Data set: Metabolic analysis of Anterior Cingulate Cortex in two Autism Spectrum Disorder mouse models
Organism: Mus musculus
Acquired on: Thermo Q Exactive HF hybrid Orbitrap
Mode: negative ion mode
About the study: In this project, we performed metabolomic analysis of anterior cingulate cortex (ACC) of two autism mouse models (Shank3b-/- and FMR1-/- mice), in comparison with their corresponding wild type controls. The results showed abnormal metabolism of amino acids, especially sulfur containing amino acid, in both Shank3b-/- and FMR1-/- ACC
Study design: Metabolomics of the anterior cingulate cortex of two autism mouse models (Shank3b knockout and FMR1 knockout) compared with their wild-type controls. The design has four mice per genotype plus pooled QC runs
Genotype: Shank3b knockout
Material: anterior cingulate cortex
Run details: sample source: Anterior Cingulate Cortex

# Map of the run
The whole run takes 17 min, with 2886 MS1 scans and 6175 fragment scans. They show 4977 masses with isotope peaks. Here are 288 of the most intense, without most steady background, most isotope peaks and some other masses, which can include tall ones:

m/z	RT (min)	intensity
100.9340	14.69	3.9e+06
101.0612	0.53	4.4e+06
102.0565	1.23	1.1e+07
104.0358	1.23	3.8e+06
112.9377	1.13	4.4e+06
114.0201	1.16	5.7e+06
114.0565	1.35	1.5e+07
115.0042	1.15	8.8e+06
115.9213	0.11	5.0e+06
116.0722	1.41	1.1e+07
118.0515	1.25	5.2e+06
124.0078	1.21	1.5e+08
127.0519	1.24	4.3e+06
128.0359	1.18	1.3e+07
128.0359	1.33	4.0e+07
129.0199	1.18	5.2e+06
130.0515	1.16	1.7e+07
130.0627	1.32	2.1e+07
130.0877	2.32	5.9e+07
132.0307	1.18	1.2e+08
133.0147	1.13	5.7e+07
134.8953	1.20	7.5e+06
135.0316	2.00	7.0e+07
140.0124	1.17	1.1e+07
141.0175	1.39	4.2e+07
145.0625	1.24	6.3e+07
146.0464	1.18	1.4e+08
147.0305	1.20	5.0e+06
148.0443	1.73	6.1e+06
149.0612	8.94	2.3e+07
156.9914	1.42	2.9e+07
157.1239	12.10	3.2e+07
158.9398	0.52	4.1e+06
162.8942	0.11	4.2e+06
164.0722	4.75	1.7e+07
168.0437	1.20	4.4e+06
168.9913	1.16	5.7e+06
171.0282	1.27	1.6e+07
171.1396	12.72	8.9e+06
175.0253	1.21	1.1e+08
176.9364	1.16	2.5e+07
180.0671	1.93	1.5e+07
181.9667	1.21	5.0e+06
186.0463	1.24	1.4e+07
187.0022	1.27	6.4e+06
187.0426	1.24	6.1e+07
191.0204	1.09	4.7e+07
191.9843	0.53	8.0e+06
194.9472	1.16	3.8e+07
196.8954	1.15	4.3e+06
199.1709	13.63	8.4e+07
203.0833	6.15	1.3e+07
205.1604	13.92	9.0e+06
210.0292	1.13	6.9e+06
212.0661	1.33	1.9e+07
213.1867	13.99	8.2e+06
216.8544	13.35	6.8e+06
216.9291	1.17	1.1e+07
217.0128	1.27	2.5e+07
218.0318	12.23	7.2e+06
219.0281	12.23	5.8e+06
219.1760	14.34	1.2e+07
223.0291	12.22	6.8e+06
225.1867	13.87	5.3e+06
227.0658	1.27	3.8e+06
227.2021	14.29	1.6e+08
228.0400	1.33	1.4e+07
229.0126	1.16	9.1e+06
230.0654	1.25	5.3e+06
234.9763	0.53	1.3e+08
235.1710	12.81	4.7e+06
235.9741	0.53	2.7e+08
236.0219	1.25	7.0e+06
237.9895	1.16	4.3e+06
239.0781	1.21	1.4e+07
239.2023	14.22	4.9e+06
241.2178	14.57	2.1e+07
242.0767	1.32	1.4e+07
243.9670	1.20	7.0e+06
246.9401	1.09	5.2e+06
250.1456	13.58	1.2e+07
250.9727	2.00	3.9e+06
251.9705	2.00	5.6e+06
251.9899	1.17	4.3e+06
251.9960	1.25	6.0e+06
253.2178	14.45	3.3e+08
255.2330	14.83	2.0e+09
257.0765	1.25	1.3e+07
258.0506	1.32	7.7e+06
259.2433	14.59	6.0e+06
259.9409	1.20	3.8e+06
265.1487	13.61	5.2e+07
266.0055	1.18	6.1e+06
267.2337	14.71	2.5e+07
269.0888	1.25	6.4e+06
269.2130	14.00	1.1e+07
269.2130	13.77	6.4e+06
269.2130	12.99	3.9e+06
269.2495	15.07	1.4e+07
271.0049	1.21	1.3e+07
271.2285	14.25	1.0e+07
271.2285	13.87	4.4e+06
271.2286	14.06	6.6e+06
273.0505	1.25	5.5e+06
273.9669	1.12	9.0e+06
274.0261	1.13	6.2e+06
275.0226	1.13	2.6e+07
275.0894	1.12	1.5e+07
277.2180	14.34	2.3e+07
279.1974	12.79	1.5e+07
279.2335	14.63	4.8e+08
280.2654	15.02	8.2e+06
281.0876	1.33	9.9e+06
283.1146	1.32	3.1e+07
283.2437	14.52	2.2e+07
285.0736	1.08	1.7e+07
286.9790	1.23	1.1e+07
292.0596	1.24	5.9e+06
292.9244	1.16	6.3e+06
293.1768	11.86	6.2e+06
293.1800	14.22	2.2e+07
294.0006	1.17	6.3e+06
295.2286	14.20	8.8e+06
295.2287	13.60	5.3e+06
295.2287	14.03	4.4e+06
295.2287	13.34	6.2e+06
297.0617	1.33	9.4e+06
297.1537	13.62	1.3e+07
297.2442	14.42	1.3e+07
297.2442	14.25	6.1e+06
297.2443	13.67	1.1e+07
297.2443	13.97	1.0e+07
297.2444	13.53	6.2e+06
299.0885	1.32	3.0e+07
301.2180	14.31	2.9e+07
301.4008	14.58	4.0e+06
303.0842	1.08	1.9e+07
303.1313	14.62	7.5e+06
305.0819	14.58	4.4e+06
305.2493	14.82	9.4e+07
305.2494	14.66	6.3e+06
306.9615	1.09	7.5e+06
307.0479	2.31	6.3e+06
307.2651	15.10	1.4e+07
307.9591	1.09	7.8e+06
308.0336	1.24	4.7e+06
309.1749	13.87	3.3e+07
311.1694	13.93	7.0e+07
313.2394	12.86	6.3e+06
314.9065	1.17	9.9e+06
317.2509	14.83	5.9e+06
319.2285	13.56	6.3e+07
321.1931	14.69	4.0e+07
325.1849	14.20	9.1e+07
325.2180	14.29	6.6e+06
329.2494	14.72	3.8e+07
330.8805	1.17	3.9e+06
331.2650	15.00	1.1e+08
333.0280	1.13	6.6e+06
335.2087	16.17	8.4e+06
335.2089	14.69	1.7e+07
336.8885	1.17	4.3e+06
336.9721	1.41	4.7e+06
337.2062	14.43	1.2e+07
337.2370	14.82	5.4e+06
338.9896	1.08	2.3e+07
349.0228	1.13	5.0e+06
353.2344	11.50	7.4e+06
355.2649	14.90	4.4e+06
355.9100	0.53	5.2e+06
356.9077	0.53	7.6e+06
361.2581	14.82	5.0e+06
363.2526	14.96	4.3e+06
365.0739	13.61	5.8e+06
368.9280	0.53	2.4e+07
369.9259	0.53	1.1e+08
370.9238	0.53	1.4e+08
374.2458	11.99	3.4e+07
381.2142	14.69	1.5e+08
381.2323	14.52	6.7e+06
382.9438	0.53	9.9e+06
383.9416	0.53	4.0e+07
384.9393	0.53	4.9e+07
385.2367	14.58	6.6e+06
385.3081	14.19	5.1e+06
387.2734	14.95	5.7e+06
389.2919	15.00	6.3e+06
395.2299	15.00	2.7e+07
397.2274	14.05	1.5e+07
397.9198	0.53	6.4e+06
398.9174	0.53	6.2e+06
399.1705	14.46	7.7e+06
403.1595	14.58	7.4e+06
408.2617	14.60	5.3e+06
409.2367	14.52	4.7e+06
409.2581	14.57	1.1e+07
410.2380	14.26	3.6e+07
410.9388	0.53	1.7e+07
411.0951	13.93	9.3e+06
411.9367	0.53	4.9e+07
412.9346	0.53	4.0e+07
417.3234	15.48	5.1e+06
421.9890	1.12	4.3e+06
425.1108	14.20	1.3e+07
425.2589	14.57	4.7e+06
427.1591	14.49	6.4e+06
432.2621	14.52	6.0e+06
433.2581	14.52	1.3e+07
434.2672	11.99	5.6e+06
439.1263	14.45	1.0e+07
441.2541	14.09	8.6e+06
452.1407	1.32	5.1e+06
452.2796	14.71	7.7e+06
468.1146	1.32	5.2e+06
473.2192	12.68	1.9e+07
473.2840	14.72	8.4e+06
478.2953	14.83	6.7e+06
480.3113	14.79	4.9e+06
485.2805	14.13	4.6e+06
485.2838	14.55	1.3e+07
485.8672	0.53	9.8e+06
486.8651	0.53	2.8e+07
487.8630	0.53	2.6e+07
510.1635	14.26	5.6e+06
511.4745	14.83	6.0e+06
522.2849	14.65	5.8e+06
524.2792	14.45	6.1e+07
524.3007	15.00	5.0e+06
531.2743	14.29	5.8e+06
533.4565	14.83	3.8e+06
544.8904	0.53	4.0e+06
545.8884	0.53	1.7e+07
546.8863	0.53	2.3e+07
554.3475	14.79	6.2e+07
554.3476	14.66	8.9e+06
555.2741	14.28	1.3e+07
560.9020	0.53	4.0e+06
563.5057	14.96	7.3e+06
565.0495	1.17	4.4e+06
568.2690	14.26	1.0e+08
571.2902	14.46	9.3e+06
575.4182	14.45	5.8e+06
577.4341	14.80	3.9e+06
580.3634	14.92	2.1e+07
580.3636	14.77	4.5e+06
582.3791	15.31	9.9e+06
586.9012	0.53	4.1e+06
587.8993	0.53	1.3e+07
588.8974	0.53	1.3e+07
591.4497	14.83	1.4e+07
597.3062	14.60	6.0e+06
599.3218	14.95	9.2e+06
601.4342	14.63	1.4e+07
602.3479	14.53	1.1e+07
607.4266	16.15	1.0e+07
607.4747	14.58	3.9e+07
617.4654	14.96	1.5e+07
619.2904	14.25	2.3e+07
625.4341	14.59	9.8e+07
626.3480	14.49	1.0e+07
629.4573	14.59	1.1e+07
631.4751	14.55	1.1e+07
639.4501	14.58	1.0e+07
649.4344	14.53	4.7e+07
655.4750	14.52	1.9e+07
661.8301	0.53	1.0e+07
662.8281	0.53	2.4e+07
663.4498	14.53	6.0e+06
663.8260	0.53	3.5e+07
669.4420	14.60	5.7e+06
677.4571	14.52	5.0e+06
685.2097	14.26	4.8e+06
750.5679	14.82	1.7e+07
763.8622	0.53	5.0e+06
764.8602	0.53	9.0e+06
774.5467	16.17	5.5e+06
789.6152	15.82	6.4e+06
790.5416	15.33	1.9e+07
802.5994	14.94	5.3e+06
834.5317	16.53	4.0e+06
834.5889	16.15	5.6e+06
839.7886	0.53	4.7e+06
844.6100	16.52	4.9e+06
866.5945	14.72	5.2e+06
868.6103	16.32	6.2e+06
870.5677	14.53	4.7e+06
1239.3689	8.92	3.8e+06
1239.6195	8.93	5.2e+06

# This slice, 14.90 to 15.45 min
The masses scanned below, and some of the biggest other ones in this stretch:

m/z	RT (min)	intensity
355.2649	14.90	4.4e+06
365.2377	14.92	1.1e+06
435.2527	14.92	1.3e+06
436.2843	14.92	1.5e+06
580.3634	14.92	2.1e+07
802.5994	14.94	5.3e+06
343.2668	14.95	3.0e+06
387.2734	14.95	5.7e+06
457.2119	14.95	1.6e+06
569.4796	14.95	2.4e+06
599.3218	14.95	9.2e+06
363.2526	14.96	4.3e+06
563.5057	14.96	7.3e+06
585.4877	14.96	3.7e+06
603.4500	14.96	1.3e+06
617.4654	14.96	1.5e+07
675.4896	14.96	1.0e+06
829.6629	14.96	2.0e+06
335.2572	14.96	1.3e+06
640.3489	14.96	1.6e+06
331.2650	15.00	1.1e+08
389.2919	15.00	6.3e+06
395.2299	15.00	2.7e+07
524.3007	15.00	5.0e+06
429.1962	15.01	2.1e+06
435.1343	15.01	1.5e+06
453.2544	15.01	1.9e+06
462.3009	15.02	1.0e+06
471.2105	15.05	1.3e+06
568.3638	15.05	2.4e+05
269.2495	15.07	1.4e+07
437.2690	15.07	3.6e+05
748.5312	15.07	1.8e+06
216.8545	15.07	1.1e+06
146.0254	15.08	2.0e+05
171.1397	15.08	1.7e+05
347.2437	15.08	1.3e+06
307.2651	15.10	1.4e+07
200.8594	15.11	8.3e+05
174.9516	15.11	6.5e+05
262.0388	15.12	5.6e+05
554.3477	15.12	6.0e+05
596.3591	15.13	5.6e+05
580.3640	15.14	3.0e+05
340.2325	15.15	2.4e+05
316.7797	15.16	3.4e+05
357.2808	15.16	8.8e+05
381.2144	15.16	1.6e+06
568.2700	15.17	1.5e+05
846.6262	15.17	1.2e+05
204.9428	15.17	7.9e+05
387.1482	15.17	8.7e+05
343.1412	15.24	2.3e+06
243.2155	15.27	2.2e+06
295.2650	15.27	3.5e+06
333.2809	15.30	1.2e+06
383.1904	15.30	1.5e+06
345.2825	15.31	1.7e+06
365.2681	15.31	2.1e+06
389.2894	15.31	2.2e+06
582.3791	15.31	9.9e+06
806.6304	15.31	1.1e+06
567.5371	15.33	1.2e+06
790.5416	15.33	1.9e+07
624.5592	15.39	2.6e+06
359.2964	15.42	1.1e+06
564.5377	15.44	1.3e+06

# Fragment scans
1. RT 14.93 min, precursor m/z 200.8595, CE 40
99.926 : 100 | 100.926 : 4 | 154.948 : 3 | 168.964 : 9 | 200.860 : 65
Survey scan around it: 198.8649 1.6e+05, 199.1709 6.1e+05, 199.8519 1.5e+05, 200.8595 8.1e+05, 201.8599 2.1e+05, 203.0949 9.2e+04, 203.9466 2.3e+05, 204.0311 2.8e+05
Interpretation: Reads as inorganic or metal-containing ion. (p = 0.80)

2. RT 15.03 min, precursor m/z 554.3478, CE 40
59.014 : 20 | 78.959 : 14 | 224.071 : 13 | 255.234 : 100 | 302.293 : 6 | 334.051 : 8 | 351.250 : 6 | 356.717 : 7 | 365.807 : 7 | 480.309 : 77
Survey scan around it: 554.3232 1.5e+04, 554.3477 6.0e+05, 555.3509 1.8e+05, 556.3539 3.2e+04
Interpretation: Likely the lipid LPC 16:0 (C24H50NO7P, [M+CH3COO]-). (p = 0.75).
Peak formulas, by exact mass: 255.234: C16H31O2-; 224.071: C7H15NO5P-; 78.959: O3P-; 59.014: C2H3O2-

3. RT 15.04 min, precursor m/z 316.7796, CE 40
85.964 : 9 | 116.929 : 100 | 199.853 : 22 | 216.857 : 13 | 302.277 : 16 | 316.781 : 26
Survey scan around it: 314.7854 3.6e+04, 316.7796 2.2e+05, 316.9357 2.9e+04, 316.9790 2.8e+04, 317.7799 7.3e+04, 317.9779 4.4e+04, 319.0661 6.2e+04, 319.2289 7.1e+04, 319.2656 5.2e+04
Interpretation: Reads as inorganic or metal-containing ion. (p = 0.80)

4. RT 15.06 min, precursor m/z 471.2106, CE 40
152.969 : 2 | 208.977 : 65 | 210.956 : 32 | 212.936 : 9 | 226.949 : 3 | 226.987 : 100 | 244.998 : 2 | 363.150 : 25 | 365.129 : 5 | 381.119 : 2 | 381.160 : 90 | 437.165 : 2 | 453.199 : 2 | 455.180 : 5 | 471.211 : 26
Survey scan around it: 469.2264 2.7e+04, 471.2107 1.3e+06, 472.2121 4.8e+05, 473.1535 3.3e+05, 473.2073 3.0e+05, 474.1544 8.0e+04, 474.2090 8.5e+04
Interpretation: Candidate ion formulas, none certain: C20H39O8S2-, score 0.13.

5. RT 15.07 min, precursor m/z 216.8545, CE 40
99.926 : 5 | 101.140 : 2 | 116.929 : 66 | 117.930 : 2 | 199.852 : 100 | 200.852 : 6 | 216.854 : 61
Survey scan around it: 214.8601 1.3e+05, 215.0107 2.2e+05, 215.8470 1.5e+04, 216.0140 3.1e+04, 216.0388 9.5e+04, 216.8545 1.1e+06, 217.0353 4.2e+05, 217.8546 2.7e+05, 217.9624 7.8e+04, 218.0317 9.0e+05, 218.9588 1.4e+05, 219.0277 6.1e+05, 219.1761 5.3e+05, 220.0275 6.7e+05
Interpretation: Reads as inorganic or metal-containing ion. (p = 0.80)

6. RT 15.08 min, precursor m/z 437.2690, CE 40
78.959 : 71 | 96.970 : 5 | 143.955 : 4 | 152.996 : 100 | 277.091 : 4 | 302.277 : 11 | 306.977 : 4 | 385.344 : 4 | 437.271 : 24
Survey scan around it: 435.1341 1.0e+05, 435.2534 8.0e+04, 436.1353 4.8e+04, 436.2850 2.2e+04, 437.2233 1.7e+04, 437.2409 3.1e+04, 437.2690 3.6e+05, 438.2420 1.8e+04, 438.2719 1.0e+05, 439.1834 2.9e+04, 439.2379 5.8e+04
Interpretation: Tentatively the lipid LPA 18:0 (C21H43O7P, [M-H]-). (p = 0.65).
Peak formulas, by exact mass: 437.271: C21H42O7P- precursor; 152.996: C3H6O5P-; 96.970: H2O4P-; 78.959: O3P-

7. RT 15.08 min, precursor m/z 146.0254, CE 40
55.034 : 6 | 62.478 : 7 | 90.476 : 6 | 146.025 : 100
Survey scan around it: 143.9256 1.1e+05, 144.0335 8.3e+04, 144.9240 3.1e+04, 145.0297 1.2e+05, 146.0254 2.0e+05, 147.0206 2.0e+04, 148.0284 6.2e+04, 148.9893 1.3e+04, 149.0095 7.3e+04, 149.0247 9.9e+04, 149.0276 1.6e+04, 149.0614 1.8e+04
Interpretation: Tentative composition C8H4NO2-. A better scan would help confirm this.

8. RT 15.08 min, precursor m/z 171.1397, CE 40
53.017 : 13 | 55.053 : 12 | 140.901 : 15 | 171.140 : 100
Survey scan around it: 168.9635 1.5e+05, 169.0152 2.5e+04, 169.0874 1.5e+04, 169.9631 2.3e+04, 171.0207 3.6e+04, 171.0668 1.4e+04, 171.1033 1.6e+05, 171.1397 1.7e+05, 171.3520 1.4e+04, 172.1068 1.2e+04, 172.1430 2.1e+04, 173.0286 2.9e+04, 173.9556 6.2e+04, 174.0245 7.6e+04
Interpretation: Composition C10H19O2-; not identified further. The spectrum may be mixed.

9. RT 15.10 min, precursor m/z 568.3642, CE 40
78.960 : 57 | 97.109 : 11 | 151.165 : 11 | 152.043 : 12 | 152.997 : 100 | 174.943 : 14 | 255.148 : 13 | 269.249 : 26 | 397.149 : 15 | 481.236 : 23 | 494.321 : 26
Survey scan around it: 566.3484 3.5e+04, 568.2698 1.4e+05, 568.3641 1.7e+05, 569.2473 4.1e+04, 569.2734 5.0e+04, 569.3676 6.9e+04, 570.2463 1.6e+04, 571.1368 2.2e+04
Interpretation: Candidate ion formulas, none certain: C27H55NO9P-, score 0.76. Under C27H55NO9P-: fragment formulas: 269.249 C17H33O2-, 152.997 C3H6O5P-, 78.960 O3P-.

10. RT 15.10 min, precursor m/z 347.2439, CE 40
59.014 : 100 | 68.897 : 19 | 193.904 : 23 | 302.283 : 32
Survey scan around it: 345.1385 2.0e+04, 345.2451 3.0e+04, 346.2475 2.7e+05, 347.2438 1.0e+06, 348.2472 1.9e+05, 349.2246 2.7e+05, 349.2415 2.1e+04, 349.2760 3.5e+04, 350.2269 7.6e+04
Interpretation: Tentative composition C18H35O6-. A better scan would help confirm this. (p = 0.70).
Peak formulas, by exact mass: 59.014: C2H3O2-

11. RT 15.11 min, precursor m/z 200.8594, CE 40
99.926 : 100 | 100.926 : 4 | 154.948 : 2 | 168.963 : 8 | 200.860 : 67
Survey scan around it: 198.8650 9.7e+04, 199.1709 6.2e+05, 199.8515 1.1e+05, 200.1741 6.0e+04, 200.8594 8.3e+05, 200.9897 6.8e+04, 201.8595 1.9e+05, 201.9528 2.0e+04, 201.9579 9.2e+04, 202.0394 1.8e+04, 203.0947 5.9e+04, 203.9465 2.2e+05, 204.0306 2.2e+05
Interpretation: Reads as inorganic or metal-containing ion. (p = 0.80)

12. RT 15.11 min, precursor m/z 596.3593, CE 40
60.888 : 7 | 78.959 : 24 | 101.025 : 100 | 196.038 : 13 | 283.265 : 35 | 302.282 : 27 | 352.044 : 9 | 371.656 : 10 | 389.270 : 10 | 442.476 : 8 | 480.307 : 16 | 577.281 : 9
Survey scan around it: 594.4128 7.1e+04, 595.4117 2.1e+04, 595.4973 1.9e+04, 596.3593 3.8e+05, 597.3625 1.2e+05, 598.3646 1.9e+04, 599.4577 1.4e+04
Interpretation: C28H55NO10P-; most likely C28H56NO10P as [M-H]-. No structure assigned. (p = 0.82). Likely class: Glycerophospholipids.
Structure candidates for C28H56NO10P [M-H]-, most likely first: CCCCCCCCCCCCCCCCCC(=O)OCC(COP(=O)(O)OCCN)OC(=O)CCC(O)OC (in silico) (0.14); not listed (0.86)
Peak formulas, by exact mass: 283.265: C18H35O2-; 196.038: C5H11NO5P-; 101.025: C4H5O3-; 78.959: O3P-

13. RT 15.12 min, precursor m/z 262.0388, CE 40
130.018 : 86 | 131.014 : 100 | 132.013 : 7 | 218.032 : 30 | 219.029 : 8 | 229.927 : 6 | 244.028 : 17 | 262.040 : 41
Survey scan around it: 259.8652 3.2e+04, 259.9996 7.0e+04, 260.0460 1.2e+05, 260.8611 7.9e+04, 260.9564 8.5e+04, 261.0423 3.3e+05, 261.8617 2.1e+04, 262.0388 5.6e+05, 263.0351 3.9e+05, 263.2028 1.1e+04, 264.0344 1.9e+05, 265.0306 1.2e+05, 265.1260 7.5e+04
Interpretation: Reads as metal adduct ion. (p = 0.60)

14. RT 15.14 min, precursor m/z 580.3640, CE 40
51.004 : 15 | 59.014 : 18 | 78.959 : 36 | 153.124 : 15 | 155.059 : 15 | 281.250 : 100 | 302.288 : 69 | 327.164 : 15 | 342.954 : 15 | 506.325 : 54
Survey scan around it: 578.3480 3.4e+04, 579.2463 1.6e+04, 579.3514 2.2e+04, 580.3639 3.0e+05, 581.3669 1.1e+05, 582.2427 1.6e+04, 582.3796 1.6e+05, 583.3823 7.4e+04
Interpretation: Tentatively the lipid LPC 18:1 (C26H52NO7P, [M+CH3COO]-).

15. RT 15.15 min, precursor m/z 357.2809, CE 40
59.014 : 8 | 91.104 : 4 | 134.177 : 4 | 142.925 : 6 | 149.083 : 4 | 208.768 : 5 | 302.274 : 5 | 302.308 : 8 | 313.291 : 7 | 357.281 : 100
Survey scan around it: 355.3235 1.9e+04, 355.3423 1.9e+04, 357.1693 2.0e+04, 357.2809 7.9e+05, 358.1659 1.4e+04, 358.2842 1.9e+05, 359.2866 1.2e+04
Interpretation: Tentative composition C24H37O2-.

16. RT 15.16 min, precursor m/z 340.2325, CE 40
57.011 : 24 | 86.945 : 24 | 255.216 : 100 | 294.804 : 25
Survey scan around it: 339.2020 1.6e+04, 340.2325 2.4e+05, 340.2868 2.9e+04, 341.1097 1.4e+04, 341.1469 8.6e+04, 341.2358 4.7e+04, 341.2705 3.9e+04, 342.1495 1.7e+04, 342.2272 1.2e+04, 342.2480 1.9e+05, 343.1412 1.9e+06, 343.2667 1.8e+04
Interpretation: Tentative composition C19H34NO2S-. (p = 0.55).
Peak formulas, by exact mass: 255.216: C16H31S-

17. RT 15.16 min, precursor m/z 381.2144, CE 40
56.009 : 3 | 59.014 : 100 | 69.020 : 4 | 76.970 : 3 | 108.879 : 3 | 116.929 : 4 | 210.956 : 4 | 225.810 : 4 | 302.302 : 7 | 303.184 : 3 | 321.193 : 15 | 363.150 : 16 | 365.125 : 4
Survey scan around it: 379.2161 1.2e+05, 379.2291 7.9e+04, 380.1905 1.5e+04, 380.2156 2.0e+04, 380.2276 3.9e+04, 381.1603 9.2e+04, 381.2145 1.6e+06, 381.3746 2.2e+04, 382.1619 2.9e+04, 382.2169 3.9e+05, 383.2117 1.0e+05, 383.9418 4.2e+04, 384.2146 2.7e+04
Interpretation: Tentative composition C17H33O9-. A better scan would help confirm this. (p = 0.76).
Peak formulas, by exact mass: 321.193: C15H29O7-; 59.014: C2H3O2-

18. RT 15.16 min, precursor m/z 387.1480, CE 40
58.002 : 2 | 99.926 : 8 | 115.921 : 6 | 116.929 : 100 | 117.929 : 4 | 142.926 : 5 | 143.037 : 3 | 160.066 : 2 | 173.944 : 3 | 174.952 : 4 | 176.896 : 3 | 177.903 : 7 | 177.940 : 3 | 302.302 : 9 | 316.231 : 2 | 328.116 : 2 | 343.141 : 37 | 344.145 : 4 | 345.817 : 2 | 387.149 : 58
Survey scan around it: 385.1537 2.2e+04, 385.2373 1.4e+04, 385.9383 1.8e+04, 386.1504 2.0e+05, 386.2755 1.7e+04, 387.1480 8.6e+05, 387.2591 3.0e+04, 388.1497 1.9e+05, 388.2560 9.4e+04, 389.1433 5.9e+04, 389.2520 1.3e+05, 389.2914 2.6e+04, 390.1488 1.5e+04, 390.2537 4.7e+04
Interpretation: Probably not a sample metabolite as such: iron adduct ion, FeC17H31O6-. (p = 0.52)

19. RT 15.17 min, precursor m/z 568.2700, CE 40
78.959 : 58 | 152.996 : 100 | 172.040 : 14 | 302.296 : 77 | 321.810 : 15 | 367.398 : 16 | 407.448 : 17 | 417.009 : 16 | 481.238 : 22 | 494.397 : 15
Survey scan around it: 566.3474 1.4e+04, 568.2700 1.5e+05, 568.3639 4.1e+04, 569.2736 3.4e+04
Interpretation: Likely the lipid LPS 22:6 (C28H44NO9P, [M-H]-). (p = 0.72).
Peak formulas, by exact mass: 481.238: C25H38O7P-; 152.996: C3H6O5P-; 78.959: O3P-

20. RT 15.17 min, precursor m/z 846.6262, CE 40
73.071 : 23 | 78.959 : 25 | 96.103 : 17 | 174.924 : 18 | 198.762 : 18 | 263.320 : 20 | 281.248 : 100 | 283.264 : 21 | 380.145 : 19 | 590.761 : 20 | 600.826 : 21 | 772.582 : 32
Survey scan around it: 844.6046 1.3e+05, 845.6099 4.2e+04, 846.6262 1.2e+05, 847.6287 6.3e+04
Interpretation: Composition C46H89NO10P-; not identified further.

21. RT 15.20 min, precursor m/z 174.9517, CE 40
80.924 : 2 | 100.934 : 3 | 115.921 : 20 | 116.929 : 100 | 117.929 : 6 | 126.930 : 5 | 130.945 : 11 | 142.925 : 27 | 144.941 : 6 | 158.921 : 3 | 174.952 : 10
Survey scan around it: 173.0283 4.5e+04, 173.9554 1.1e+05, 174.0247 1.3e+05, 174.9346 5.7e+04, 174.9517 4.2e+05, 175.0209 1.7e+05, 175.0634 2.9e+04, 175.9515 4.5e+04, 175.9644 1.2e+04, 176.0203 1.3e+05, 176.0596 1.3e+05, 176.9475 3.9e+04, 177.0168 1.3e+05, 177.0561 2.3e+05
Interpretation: Reads as inorganic or metal-containing ion. (p = 0.80)

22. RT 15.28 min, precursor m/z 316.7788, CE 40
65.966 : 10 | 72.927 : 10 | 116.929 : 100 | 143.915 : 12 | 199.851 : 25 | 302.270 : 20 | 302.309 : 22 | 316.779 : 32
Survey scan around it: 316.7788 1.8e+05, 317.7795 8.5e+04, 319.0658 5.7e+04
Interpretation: Reads as inorganic or metal-containing ion. (p = 0.80)

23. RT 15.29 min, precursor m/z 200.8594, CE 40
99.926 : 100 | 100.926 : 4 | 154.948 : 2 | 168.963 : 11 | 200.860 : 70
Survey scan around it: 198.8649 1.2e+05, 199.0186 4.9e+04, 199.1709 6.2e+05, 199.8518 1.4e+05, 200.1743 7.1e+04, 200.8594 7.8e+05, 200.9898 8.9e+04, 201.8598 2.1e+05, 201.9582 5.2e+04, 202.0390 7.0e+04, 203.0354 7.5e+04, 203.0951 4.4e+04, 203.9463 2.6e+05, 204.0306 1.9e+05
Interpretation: Reads as inorganic or metal-containing ion. (p = 0.80)

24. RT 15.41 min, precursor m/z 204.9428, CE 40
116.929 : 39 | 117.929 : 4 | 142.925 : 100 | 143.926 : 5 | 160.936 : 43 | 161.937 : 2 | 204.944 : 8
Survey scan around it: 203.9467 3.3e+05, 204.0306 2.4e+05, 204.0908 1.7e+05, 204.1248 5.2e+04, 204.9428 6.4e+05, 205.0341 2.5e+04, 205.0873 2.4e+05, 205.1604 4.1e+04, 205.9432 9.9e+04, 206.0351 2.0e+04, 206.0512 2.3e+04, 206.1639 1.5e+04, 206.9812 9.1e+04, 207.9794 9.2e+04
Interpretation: Reads as inorganic or metal-containing ion. (p = 0.80)

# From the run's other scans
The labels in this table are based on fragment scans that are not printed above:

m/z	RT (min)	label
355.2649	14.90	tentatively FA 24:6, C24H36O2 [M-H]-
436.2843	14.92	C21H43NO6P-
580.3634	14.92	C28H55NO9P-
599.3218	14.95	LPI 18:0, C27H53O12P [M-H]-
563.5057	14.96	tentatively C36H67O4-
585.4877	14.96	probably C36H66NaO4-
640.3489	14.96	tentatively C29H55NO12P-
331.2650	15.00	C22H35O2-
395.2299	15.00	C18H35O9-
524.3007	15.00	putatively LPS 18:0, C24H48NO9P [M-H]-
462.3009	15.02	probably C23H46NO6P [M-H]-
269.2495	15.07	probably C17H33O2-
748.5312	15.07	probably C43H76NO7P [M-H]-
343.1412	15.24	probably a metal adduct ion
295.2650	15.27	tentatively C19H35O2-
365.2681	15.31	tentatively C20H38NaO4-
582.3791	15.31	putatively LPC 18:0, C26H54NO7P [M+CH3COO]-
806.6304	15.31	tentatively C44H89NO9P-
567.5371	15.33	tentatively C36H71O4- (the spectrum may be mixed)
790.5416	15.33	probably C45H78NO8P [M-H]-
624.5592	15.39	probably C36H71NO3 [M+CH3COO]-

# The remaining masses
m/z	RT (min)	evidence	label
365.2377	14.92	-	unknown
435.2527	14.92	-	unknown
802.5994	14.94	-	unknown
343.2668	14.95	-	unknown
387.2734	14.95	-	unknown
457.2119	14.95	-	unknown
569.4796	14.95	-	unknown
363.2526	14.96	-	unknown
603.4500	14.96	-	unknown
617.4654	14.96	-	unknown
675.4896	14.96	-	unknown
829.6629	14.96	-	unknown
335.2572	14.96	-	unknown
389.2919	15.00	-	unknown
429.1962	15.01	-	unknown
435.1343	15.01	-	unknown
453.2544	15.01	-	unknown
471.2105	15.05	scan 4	unknown
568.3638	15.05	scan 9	unknown
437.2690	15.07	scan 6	tentatively LPA 18:0, C21H43O7P [M-H]-
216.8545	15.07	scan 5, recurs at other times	probably an inorganic or metal-containing ion (perhaps background, or a peak's tail)
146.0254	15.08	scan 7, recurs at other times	tentatively C8H4NO2- (perhaps background, or a peak's tail)
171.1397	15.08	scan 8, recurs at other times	probably C10H19O2- (the spectrum may be mixed) (perhaps background, or a peak's tail)
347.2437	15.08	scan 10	tentatively C18H35O6-
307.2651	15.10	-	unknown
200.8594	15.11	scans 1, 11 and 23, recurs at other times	probably an inorganic or metal-containing ion (perhaps background, or a peak's tail)
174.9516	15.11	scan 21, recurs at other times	probably an inorganic or metal-containing ion (perhaps background, or a peak's tail)
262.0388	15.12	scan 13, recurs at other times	probably a metal adduct ion (perhaps background, or a peak's tail)
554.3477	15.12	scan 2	likely LPC 16:0, C24H50NO7P [M+CH3COO]-
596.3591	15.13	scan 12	probably C28H56NO10P [M-H]-
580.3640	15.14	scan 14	tentatively LPC 18:1, C26H52NO7P [M+CH3COO]-
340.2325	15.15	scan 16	tentatively C19H34NO2S-
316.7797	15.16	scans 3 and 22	probably an inorganic or metal-containing ion
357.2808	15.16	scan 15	tentatively C24H37O2-
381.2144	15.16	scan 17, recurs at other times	tentatively C17H33O9- (perhaps background, or a peak's tail)
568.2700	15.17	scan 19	likely LPS 22:6, C28H44NO9P [M-H]-
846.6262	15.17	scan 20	probably C46H89NO10P-
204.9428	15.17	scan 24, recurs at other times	probably an inorganic or metal-containing ion (perhaps background, or a peak's tail)
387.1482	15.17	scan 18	probably an iron adduct ion
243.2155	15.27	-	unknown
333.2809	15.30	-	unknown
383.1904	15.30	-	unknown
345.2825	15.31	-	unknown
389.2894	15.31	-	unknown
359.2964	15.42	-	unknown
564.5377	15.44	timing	probably [M-H]- of the molecule that gives 624.5592 (C36H71NO3)

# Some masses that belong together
- At 15.39 min, 2 masses probably come from one molecule, C36H71NO3: 624.5592 [M+CH3COO]- and 564.5377 [M-H]-.